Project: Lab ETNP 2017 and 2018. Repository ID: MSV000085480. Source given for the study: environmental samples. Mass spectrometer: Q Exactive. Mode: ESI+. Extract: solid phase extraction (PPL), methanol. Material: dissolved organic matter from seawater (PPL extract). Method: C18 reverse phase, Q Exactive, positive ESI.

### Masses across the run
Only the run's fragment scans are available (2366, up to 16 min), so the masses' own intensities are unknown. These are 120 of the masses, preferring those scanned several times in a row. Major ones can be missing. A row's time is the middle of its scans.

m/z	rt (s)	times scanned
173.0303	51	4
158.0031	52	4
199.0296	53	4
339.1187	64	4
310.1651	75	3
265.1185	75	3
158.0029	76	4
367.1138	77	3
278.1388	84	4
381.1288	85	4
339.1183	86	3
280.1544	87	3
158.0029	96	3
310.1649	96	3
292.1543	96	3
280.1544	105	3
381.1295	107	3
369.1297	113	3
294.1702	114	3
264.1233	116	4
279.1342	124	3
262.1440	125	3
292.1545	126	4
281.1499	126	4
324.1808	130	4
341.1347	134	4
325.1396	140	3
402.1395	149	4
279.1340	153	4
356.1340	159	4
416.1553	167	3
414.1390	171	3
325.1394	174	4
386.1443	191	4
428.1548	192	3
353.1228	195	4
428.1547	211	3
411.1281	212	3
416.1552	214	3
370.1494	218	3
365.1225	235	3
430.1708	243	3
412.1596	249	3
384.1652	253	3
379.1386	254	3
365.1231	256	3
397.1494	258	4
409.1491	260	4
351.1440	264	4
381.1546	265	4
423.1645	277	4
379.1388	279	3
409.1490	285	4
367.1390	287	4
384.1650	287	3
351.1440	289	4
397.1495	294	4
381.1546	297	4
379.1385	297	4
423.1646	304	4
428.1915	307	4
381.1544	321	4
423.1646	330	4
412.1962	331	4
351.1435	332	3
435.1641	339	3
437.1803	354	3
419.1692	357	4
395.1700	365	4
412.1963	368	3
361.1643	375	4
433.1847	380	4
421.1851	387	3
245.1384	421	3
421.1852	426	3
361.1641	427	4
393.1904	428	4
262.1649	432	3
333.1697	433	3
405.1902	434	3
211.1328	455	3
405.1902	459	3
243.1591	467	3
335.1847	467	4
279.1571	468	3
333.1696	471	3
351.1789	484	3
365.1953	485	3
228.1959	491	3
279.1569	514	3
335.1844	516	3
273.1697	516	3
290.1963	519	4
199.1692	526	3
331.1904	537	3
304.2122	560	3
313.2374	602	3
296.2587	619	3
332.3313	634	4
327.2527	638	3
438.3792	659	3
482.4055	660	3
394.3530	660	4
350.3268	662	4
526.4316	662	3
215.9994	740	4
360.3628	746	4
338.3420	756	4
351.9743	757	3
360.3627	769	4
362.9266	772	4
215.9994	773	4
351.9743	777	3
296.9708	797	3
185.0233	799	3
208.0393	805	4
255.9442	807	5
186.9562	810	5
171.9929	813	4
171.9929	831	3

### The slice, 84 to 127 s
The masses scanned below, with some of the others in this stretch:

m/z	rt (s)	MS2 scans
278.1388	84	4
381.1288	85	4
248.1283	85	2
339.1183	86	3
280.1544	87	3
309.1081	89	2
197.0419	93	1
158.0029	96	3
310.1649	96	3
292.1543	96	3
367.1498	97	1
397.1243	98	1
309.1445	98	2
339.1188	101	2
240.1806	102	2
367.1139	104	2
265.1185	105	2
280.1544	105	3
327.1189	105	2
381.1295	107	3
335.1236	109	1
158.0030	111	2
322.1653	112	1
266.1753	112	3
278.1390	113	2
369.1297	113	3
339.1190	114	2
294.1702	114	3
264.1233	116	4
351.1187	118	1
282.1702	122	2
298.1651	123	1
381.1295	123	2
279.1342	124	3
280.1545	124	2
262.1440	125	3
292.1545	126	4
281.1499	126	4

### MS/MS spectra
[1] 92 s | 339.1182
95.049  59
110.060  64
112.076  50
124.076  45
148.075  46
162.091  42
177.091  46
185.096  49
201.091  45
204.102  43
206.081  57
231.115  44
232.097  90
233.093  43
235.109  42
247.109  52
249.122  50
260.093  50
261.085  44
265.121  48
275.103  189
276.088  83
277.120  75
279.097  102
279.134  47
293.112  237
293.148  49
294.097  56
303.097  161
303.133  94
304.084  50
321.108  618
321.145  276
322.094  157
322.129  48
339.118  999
C15H19N2O7+; most likely C15H18N2O7 as [M+H]+. No structure assigned. Estimated probability 0.86.
Peaks: 95.049 C6H7O+ | 110.060 C6H8NO+ | 112.076 C6H10NO+ | 124.076 C7H10NO+ | 148.075 C9H10NO+ | 162.091 C10H12NO+ | 177.091 C11H13O2+ | 185.096 C13H13O+ | 201.091 C13H13O2+ | 204.102 C12H14NO2+ | 206.081 C11H12NO3+ | 232.097 C13H14NO3+ | 233.093 C12H13N2O3+ | 235.109 C12H15N2O3+ | 275.103 C14H15N2O4+ | 276.088 C14H14NO5+ | 279.097 C13H15N2O5+ | 294.097 C14H16NO6+ | 303.097 C15H15N2O5+ | 321.108 C15H17N2O6+ | 339.118 precursor

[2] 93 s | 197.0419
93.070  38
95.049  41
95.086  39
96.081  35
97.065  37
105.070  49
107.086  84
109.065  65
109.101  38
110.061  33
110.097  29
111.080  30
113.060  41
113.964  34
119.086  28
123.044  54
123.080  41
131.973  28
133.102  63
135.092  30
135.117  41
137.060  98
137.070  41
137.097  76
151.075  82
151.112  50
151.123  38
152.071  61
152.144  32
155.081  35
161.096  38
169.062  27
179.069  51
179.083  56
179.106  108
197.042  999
Low-mass fragments fit 113.060 C6H9O2+, 97.065 C6H9O+, 95.049 C6H7O+.

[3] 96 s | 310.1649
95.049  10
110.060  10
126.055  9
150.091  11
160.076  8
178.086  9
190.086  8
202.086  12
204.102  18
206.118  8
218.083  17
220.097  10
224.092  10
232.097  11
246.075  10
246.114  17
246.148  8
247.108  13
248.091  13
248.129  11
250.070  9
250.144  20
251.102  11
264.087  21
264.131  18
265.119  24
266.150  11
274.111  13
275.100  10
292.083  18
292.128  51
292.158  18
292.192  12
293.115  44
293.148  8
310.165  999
Ion formula probably C16H24NO5+.

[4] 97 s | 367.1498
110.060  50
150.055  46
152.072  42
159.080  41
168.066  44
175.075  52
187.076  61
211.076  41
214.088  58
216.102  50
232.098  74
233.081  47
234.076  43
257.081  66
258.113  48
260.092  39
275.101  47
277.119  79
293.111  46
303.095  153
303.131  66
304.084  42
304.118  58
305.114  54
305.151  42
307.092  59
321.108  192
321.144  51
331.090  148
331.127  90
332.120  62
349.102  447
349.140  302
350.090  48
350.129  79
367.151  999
Ion formula C17H23N2O7+; adduct and structure open. This scan alone may not settle the call. Estimated probability 0.94.
Peaks: 110.060 C6H8NO+ | 150.055 C8H8NO2+ | 152.072 C8H10NO2+ | 159.080 C11H11O+ | 168.066 C8H10NO3+ | 175.075 C11H11O2+ | 187.076 C12H11O2+ | 211.076 C14H11O2+ | 216.102 C13H14NO2+ | 232.098 C13H14NO3+ | 233.081 C13H13O4+ | 234.076 C12H12NO4+ | 257.081 C15H13O4+ | 258.113 C15H16NO3+ | 260.092 C14H14NO4+ | 275.101 C11H17NO7+• | 277.119 C14H17N2O4+ | 303.131 C13H21NO7+• | 304.118 C16H18NO5+ | 305.114 C15H17N2O5+ | 305.151 C16H21N2O4+ | 307.092 C14H15N2O6+ | 321.108 C15H17N2O6+ | 321.144 C16H21N2O5+ | 349.140 C17H21N2O6+ | 367.151 precursor

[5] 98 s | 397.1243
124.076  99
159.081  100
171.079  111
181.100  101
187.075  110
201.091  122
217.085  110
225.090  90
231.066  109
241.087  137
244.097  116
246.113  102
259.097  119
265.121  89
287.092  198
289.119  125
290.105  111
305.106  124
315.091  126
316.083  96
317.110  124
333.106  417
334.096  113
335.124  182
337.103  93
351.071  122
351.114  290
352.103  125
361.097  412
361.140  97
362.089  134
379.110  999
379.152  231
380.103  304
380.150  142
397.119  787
Ion formula probably C17H21N2O9+. This scan alone may not settle the call.

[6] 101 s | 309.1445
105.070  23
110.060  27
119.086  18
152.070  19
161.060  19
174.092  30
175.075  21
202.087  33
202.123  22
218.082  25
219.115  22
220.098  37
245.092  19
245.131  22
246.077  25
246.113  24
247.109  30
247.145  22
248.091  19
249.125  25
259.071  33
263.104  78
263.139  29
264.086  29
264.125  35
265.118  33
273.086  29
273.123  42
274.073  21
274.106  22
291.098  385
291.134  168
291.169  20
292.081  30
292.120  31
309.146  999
Ion formula C15H21N2O5+; adduct and structure open.

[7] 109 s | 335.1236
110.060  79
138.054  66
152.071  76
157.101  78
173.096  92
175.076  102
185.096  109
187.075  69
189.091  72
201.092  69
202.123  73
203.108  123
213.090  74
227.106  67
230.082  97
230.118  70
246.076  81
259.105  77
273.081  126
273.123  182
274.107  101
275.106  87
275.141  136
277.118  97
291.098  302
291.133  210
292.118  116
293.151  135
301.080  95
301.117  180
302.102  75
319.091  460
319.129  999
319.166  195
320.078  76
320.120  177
Reads as metal adduct ion. Estimated probability 0.56.

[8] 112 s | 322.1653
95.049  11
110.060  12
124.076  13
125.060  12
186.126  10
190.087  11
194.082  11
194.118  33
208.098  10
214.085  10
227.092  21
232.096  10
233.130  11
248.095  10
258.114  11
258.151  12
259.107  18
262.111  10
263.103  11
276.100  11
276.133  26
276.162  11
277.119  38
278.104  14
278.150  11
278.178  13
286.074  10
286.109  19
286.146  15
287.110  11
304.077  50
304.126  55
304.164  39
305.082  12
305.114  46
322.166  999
Ion formula probably C17H24NO5+. This scan alone may not settle the call.

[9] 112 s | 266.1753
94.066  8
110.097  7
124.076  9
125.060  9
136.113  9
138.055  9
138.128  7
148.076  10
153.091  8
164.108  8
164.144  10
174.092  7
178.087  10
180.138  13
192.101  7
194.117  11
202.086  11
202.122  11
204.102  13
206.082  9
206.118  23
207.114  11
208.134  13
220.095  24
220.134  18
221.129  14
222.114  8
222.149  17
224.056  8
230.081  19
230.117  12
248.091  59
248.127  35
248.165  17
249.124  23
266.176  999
Ion formula C15H24NO3+; adduct and structure open.

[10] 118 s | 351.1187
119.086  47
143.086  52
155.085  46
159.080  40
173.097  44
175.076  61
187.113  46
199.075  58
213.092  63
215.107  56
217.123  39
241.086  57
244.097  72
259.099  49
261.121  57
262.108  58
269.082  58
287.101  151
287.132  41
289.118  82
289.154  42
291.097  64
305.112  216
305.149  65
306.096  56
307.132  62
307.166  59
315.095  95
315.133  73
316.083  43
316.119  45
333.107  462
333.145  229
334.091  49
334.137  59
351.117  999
Ion formula C16H19N2O7+; adduct and structure open. This scan alone may not settle the call.

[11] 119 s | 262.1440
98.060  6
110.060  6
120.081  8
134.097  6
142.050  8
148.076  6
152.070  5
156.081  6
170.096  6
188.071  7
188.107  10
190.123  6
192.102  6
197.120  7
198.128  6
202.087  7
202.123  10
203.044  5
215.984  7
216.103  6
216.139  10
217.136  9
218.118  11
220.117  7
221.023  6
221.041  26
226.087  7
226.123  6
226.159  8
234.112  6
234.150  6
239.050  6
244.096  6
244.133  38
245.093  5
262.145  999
C15H20NO3+; most likely C15H19NO3 as [M+H]+. No structure assigned. Estimated probability 0.76.
Peaks: 98.060 C5H8NO+ | 110.060 C6H8NO+ | 120.081 C8H10N+ | 134.097 C9H12N+ | 142.050 C6H8NO3+ | 148.076 C9H10NO+ | 152.070 C8H10NO2+ | 156.081 C11H10N+ | 170.096 C12H12N+ | 188.071 C11H10NO2+ | 188.107 C12H14NO+ | 190.123 C12H16NO+ | 192.102 C11H14NO2+ | 197.120 C14H15N+• | 198.128 C14H16N+ | 202.087 C12H12NO2+ | 202.123 C13H16NO+ | 216.103 C13H14NO2+ | 216.139 C14H18NO+ | 218.118 C13H16NO2+ | 226.123 C15H16NO+ | 234.112 C13H16NO3+ | 244.133 C15H18NO2+ | 262.145 precursor

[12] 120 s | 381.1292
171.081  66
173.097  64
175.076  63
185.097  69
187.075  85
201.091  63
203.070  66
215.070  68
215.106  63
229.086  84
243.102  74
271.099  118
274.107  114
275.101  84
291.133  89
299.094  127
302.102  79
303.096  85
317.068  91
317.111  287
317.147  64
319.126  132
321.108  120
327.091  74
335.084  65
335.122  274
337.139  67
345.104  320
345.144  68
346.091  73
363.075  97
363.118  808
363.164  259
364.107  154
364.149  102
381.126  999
Losses from the precursor: H2O to 363.118, C2H4O2 to 321.108.

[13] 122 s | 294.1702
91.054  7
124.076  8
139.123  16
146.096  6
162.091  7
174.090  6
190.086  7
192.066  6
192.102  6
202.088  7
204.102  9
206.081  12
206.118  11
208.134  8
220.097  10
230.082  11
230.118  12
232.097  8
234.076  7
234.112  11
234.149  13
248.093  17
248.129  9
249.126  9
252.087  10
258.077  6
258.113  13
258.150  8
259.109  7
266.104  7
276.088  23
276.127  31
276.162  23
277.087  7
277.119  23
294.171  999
Ion formula C16H24NO4+; adduct and structure open. This scan alone may not settle the call.

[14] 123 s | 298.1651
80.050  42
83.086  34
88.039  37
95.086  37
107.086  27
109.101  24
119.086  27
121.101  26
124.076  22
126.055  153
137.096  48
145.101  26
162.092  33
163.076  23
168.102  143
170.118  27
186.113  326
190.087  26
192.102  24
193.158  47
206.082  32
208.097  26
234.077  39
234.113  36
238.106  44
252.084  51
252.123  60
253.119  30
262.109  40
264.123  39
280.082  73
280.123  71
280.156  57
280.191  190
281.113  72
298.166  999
Ion formula probably C15H24NO5+. Estimated probability 0.75.
Peaks: 80.050 C5H6N+ | 83.086 C6H11+ | 88.039 C3H6NO2+ | 95.086 C7H11+ | 107.086 C8H11+ | 109.101 C8H13+ | 119.086 C9H11+ | 121.101 C9H13+ | 124.076 C7H10NO+ | 126.055 C6H8NO2+ | 137.096 C9H13O+ | 145.101 C11H13+ | 162.092 C10H12NO+ | 163.076 C10H11O2+ | 168.102 C9H14NO2+ | 170.118 C9H16NO2+ | 186.113 C9H16NO3+ | 192.102 C11H14NO2+ | 208.097 C11H14NO3+ | 234.113 C13H16NO3+ | 252.123 C13H18NO4+ | 264.123 C14H18NO4+ | 298.166 precursor

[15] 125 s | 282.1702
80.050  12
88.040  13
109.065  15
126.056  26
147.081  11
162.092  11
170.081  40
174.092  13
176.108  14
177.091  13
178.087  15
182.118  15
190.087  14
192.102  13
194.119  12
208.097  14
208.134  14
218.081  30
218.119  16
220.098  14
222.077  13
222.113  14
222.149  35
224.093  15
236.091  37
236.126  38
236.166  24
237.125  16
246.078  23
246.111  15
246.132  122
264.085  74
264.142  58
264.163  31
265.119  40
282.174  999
Losses from the precursor: CH2O2 to 236.166, C2H4O2 to 222.149. Low-mass fragments fit 170.081 C8H12NO3+, 109.065 C7H9O+, 88.040 C3H6NO2+.

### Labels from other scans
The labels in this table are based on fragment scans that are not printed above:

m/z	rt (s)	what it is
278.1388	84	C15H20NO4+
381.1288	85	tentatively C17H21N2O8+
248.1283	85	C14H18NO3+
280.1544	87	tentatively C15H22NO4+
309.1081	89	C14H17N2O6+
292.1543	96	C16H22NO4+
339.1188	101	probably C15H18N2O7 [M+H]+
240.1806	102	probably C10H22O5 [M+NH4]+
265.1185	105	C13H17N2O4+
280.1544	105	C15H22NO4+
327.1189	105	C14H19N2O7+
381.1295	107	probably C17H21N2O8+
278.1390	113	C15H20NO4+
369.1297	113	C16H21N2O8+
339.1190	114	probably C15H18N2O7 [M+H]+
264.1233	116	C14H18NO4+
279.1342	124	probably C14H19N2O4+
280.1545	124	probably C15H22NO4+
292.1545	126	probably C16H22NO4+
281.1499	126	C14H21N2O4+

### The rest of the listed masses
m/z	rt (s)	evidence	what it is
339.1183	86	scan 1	probably C15H18N2O7 [M+H]+
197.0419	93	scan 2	no label
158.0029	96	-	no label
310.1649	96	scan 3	tentatively C16H24NO5+
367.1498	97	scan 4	probably C17H23N2O7+
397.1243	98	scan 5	tentatively C17H21N2O9+
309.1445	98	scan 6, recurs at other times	probably C15H21N2O5+ (perhaps background, or a peak's tail)
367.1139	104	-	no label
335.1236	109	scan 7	probably a metal adduct ion
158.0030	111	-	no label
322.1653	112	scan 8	tentatively C17H24NO5+
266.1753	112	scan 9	probably C15H24NO3+
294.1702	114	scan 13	probably C16H24NO4+
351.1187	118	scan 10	probably C16H19N2O7+
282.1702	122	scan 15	no label
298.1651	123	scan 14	tentatively C15H24NO5+
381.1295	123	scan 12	no label
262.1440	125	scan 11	probably C15H19NO3 [M+H]+